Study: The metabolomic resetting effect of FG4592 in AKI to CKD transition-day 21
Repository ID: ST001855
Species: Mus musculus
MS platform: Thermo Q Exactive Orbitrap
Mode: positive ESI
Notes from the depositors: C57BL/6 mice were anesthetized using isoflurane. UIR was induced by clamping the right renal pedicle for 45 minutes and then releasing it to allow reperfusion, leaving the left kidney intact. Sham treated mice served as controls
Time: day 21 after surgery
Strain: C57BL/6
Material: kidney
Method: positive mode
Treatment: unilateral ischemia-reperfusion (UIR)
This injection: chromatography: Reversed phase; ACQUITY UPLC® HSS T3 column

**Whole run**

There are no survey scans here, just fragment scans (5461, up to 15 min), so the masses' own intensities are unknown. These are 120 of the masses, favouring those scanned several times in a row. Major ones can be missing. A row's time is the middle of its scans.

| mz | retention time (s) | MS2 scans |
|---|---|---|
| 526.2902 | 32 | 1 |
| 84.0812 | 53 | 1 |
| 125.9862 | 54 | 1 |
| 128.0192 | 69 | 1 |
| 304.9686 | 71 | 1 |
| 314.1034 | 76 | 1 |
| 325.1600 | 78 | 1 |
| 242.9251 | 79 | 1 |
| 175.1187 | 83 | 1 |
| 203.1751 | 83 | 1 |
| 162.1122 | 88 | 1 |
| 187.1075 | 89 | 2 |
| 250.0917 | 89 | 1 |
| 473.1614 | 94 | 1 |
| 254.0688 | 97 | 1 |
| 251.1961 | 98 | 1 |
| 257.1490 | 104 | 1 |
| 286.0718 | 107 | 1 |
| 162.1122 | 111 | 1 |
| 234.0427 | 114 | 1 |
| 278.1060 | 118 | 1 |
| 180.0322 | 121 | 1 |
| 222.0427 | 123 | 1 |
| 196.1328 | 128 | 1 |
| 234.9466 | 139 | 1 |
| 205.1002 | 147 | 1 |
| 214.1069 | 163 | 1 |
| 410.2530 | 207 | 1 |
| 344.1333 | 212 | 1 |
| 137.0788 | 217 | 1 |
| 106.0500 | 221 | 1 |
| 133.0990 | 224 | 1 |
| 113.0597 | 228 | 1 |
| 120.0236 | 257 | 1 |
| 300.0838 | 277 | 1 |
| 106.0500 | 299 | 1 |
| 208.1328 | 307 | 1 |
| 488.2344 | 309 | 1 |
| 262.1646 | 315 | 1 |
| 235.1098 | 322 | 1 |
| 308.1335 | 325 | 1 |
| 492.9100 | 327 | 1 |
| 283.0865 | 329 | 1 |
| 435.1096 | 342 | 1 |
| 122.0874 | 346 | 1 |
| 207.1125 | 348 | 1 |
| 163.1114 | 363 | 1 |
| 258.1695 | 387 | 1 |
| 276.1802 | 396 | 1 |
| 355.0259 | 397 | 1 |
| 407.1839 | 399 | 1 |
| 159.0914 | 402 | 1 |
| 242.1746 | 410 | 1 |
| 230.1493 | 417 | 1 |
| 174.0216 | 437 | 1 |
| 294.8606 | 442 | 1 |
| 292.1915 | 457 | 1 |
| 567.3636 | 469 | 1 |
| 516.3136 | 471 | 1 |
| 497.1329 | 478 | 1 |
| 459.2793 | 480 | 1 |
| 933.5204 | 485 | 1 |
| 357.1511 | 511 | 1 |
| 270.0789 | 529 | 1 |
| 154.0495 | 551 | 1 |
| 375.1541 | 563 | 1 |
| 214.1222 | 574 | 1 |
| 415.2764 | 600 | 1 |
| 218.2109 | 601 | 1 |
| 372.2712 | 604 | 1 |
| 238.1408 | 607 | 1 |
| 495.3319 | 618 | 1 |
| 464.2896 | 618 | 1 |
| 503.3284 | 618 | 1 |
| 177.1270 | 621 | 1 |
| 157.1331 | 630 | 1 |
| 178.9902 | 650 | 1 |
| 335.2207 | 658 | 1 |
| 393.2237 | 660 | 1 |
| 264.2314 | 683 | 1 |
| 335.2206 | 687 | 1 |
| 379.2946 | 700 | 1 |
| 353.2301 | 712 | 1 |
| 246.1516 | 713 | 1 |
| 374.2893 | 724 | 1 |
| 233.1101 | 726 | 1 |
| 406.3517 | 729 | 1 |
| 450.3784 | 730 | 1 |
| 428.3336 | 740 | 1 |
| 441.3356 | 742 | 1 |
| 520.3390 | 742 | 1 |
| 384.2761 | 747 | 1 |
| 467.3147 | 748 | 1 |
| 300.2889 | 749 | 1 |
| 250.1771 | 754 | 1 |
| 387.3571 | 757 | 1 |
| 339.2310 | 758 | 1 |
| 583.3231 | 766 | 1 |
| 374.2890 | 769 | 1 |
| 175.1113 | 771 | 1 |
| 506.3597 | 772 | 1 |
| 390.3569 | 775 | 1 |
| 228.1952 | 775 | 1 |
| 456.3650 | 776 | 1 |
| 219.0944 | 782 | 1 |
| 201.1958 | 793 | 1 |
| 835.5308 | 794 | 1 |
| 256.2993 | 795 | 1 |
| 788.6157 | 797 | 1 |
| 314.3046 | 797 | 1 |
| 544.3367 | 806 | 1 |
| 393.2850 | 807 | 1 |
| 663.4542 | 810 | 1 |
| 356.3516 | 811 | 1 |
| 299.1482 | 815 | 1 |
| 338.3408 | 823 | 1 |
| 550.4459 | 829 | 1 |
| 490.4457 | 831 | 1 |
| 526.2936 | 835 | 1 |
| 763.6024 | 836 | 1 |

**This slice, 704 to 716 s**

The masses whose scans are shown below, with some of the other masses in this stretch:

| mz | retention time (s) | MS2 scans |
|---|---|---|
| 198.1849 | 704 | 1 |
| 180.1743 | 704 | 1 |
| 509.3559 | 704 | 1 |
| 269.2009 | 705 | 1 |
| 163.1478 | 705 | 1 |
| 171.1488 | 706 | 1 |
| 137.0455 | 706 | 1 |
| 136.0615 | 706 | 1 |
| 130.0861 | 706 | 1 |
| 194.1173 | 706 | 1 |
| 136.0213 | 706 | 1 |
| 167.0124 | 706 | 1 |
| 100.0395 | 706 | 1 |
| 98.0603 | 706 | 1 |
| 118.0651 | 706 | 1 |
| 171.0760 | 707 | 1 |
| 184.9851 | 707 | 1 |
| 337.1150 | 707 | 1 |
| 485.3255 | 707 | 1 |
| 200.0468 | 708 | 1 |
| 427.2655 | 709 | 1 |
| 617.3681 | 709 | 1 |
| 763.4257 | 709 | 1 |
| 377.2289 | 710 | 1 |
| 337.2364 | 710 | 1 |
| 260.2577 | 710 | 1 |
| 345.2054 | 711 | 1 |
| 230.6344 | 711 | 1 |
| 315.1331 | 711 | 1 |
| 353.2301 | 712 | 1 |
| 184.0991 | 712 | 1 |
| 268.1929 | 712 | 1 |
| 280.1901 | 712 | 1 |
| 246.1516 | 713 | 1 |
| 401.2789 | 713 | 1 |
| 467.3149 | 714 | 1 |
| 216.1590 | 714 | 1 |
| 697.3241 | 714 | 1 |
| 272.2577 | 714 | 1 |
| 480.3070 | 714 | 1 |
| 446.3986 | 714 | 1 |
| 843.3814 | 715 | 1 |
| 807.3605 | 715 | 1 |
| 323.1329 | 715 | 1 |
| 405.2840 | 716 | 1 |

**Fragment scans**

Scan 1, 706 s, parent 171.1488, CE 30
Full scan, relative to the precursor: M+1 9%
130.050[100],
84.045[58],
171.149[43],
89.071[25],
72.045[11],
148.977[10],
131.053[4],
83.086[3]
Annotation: Best ion formula, uncertain: C9H19N2O+.

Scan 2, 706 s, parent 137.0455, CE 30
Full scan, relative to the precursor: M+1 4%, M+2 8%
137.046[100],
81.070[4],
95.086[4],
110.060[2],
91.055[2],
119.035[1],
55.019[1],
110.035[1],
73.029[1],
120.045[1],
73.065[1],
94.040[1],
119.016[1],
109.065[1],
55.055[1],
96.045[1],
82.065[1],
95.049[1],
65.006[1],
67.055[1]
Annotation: Ion formula C5H5N4O+; adduct and structure open.

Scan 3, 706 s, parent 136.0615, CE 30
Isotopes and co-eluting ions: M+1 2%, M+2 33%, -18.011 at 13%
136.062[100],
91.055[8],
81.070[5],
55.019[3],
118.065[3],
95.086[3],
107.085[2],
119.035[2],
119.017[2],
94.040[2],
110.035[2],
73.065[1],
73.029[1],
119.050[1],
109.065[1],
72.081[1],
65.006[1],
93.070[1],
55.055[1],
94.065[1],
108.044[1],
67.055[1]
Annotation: Best ion formula, uncertain: C5H6N5+. This scan alone may not settle the call.

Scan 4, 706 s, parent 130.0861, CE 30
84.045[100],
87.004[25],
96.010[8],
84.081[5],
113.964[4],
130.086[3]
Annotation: C6H12NO2+; most likely C6H11NO2 as [M+H]+. No structure assigned. The spectrum may be mixed.
Annotated peaks:
- m/z 130.086 C6H12NO2+ (precursor)
- m/z 84.081 C5H10N+ (CH2O2 lost)
- m/z 84.045 C4H6NO+ (C2H6O lost)

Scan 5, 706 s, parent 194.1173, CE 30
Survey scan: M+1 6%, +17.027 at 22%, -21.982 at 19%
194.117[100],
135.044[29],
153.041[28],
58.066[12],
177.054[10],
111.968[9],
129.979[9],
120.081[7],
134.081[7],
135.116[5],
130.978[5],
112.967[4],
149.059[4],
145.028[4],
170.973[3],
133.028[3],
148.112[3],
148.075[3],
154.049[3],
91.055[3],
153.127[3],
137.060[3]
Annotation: Best ion formula, uncertain: C11H16NO2+.

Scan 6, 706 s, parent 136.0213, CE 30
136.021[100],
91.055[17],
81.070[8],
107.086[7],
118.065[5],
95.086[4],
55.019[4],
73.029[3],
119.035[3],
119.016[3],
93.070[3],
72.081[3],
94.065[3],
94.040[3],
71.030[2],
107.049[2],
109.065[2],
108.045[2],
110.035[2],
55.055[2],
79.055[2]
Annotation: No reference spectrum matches. No confident formula. Fragments with one fitting formula: 73.029 C3H5O2+. The spectrum may be mixed.

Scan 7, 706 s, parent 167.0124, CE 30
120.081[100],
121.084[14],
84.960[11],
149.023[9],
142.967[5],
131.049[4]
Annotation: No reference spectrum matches. No confident formula. The spectrum may be mixed.

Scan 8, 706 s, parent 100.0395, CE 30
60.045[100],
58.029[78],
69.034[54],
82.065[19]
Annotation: C4H6NO2+; most likely C4H5NO2 as [M+H]+. No structure assigned. The spectrum may be mixed.
Annotated peaks:
- m/z 58.029 C2H4NO+ (C2H2O lost)

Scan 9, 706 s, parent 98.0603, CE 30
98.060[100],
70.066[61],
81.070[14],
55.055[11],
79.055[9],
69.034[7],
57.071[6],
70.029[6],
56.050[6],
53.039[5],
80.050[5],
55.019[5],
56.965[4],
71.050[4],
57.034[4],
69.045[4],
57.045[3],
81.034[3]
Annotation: Best ion formula, uncertain: C5H8NO+. The spectrum may be mixed.
Annotated peaks:
- m/z 98.060 C5H8NO+ (precursor)
- m/z 81.034 C5H5O+ (NH3 lost)
- m/z 80.050 C5H6N+ (H2O lost)
- m/z 71.050 C4H7O+ (HCN lost)
- m/z 70.066 C4H8N+ (CO lost)
- m/z 70.029 C3H4NO+ (C2H4 lost)
- m/z 69.034 C4H5O+ (CH3N lost)
- m/z 57.034 C3H5O+ (C2H3N lost)
- m/z 56.050 C3H6N+ (C2H2O lost)
- m/z 55.055 C4H7+ (HNCO lost)
- m/z 55.019 C3H3O+ (C2H5N lost)
- m/z 53.039 C4H5+ (CH3NO lost)

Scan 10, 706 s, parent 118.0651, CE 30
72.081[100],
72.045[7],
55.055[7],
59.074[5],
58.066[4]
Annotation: Ion formula C8H8N+; adduct and structure open. Much of the strong signal is not assigned to this ion. The spectrum may be mixed.

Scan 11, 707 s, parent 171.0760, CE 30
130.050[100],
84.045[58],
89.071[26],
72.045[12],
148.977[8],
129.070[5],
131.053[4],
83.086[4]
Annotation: Tentatively Aceglutamide, CC(=O)NC(CCC(N)=O)C(=O)O (C7H12N2O4, [M+H-H2O]+). The spectrum may be mixed.
Ranked candidates for C7H12N2O4 [M+H-H2O]+:
- 0.55 Aceglutamide, CC(=O)NC(CCC(N)=O)C(=O)O
- 0.45 other
Annotated peaks:
- m/z 130.050 C5H8NO3+ (C2H3N lost)
- m/z 89.071 C3H9N2O+ (C4H2O2 lost)
- m/z 84.045 C4H6NO+ (C3H5NO2 lost)
- m/z 72.045 C3H6NO+ (C4H5NO2 lost)

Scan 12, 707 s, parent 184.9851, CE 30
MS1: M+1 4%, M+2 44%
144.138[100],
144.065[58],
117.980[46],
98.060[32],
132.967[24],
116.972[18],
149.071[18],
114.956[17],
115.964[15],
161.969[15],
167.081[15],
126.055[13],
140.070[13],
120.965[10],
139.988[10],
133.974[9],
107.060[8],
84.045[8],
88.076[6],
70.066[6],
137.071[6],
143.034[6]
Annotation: Reads as inorganic or metal-containing ion.

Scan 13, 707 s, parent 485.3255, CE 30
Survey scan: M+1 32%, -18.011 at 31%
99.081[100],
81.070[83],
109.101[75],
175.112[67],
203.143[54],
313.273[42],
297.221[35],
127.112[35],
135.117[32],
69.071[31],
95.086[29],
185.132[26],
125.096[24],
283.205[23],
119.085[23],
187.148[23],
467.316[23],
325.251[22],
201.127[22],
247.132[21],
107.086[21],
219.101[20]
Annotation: C30H45O5+; most likely C30H44O5 as [M+H]+. No structure assigned.
Annotated peaks:
- m/z 467.316 C30H43O4+ (H2O lost)
- m/z 219.101 C13H15O3+
- m/z 203.143 C14H19O+
- m/z 201.127 C14H17O+
- m/z 187.148 C14H19+
- m/z 185.132 C14H17+
- m/z 175.112 C12H15O+
- m/z 135.117 C10H15+
- m/z 127.112 C8H15O+
- m/z 125.096 C8H13O+
- m/z 119.085 C9H11+
- m/z 109.101 C8H13+
- m/z 107.086 C8H11+
- m/z 99.081 C6H11O+
- m/z 95.086 C7H11+
- m/z 81.070 C6H9+
- m/z 69.071 C5H9+

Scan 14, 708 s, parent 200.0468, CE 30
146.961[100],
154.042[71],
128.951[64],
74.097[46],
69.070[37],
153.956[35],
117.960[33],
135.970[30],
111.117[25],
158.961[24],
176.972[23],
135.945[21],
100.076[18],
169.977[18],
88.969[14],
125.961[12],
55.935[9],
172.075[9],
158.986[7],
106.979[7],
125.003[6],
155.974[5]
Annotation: C9H11ClNO2+; most likely C9H10ClNO2 as [M+H]+. No structure assigned. Much of the strong signal is not assigned to this ion. The spectrum may be mixed.

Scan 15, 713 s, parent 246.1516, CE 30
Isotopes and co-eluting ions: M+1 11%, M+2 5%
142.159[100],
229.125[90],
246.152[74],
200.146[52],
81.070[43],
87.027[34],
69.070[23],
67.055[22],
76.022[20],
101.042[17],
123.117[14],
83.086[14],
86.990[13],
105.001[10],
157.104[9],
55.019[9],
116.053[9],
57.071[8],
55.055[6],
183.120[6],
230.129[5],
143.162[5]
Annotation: [M+H]+ of C12H23NO2S, probably 2-octyl-1,3-thiazolidine-4-carboxylic acid, CCCCCCCCC1NC(C(=O)O)CS1. Likely class: Carboxylic acids and derivatives.
Ranked candidates for C12H23NO2S [M+H]+:
- 0.70 2-octyl-1,3-thiazolidine-4-carboxylic acid, CCCCCCCCC1NC(C(=O)O)CS1
- 0.30 other
Annotated peaks:
- m/z 246.152 C12H24NO2S+ (precursor)
- m/z 229.125 C12H21O2S+ (NH3 lost)
- m/z 200.146 C11H22NS+ (CH2O2 lost)
- m/z 183.120 C11H19S+ (CH5NO2 lost)
- m/z 157.104 C9H17S+ (C3H7NO2 lost)
- m/z 142.159 C9H20N+
- m/z 123.117 C9H15+
- m/z 116.053 C5H10NS+
- m/z 105.001 C3H5O2S+
- m/z 101.042 C5H9S+
- m/z 87.027 C4H7S+
- m/z 86.990 C3H3OS+
- m/z 83.086 C6H11+
- m/z 81.070 C6H9+
- m/z 76.022 C2H6NS+
- m/z 69.070 C5H9+
- m/z 67.055 C5H7+
- m/z 57.071 C4H9+
- m/z 55.055 C4H7+
- m/z 55.019 C3H3O+

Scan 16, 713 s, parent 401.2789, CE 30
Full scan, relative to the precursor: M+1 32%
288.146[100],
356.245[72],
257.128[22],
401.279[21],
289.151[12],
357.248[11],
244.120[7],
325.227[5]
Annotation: Best ion formula, uncertain: C24H37N2O3+.
Annotated peaks:
- m/z 401.279 C24H37N2O3+ (precursor)
- m/z 325.227 C21H29N2O+ (C3H8O2 lost)
- m/z 288.146 C16H20N2O3+•
- m/z 257.128 C15H17N2O2+

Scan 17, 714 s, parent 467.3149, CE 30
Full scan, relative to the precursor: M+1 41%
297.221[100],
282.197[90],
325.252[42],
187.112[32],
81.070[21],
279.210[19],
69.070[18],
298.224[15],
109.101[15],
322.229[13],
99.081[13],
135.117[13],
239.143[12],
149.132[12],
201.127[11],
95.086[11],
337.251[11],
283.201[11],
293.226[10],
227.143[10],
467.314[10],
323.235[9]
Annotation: Best ion formula, uncertain: C30H43O4+. This ion alone may not settle the call.
Annotated peaks:
- m/z 467.314 C30H43O4+ (precursor)
- m/z 322.229 C23H30O+•
- m/z 297.221 C21H29O+
- m/z 293.226 C22H29+
- m/z 282.197 C20H26O+•
- m/z 239.143 C17H19O+
- m/z 227.143 C16H19O+
- m/z 201.127 C14H17O+
- m/z 187.112 C13H15O+
- m/z 149.132 C11H17+
- m/z 135.117 C10H15+
- m/z 109.101 C8H13+
- m/z 99.081 C6H11O+
- m/z 95.086 C7H11+
- m/z 81.070 C6H9+
- m/z 69.070 C5H9+

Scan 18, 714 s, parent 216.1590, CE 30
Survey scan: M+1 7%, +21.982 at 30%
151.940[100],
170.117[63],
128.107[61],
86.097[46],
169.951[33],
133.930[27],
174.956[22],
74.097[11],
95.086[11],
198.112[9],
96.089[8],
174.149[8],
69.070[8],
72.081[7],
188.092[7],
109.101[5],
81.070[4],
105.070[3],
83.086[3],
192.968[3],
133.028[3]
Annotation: Ion formula C11H22NO3+; adduct and structure open.
Annotated peaks:
- m/z 174.149 C9H20NO2+ (C2H2O lost)
- m/z 170.117 C9H16NO2+ (C2H6O lost)
- m/z 128.107 C7H14NO+ (C4H8O2 lost)
- m/z 109.101 C8H13+
- m/z 95.086 C7H11+
- m/z 86.097 C5H12N+
- m/z 81.070 C6H9+
- m/z 74.097 C4H12N+
- m/z 72.081 C4H10N+
- m/z 69.070 C5H9+

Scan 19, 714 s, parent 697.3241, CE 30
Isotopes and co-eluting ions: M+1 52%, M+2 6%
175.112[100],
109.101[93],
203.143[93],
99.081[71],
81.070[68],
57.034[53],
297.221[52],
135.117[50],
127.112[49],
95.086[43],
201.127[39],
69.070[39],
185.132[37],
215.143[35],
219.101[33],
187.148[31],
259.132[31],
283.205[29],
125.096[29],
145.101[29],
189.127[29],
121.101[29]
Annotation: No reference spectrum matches. No confident formula. Fragments with one fitting formula: 135.117 C10H15+, 127.112 C8H15O+, 125.096 C8H13O+, 121.101 C9H13+, 109.101 C8H13+, 99.081 C6H11O+, 95.086 C7H11+, 81.070 C6H9+, 69.070 C5H9+.

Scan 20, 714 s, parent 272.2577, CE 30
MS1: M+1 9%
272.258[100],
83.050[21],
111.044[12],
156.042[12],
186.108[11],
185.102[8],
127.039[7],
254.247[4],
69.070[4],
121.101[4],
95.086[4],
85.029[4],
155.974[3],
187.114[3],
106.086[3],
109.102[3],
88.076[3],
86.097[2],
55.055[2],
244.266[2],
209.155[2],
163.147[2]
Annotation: Ion formula C16H34NO2+; adduct and structure open.

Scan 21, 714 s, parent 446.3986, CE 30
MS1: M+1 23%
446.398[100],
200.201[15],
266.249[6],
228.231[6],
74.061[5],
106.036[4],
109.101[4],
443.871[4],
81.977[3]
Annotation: Best ion formula, uncertain: C29H52NO2+.
Annotated peaks:
- m/z 446.398 C29H52NO2+ (precursor)
- m/z 266.249 C17H32NO+
- m/z 200.201 C12H26NO+
- m/z 109.101 C8H13+
- m/z 74.061 C3H8NO+

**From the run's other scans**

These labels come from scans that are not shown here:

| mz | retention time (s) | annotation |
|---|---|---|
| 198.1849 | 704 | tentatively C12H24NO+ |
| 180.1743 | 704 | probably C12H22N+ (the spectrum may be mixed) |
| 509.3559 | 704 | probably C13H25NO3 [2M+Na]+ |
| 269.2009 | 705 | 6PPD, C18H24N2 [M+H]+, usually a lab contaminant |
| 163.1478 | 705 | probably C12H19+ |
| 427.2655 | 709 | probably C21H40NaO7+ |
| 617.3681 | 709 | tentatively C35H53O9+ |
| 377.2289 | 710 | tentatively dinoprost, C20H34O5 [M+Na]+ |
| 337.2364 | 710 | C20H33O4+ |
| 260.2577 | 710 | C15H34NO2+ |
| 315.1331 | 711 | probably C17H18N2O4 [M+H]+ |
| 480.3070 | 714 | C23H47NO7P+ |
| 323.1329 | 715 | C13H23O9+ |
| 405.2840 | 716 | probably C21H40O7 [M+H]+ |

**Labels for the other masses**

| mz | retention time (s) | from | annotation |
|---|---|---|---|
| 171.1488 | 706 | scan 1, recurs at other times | tentatively C9H19N2O+ (perhaps background, or a peak's tail) |
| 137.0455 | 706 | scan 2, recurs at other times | probably C5H5N4O+ (perhaps background, or a peak's tail) |
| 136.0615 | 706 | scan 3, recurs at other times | tentatively C5H6N5+ (perhaps background, or a peak's tail) |
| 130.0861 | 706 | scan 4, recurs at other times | probably C6H11NO2 [M+H]+ (the spectrum may be mixed) (perhaps background, or a peak's tail) |
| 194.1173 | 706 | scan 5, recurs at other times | tentatively C11H16NO2+ (perhaps background, or a peak's tail) |
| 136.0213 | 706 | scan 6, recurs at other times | unknown (perhaps background, or a peak's tail) |
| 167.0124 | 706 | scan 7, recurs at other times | unknown (perhaps background, or a peak's tail) |
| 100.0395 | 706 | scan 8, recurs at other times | probably C4H5NO2 [M+H]+ (the spectrum may be mixed) (perhaps background, or a peak's tail) |
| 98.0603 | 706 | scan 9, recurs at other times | tentatively C5H8NO+ (the spectrum may be mixed) (perhaps background, or a peak's tail) |
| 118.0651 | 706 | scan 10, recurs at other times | probably C8H8N+ (the spectrum may be mixed) (perhaps background, or a peak's tail) |
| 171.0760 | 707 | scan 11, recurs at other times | tentatively Aceglutamide, C7H12N2O4 [M+H-H2O]+ (the spectrum may be mixed) (perhaps background, or a peak's tail) |
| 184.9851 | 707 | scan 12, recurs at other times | probably an inorganic or metal-containing ion (perhaps background, or a peak's tail) |
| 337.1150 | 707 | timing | probably [M+Na]+ of the molecule that gives 315.1331 (C17H18N2O4) |
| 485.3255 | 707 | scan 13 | probably C30H44O5 [M+H]+ |
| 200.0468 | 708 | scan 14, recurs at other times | probably C9H10ClNO2 [M+H]+ (the spectrum may be mixed) (perhaps background, or a peak's tail) |
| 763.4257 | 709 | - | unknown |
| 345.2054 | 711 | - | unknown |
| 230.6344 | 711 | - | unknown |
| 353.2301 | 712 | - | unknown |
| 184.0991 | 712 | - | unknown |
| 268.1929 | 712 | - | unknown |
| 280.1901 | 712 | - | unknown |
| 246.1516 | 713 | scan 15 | likely 2-octyl-1,3-thiazolidine-4-carboxylic acid, C12H23NO2S [M+H]+ |
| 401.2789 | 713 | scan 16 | tentatively C24H37N2O3+ |
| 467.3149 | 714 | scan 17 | tentatively C30H43O4+ |
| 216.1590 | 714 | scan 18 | C11H22NO3+ |
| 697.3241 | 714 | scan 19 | unknown |
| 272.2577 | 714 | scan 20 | probably C16H34NO2+ |
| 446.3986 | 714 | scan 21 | tentatively C29H52NO2+ |
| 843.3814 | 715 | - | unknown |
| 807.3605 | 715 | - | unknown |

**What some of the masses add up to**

- At 711 s, 2 masses probably come from one molecule, C17H18N2O4: 315.1331 [M+H]+ and 337.1150 [M+Na]+.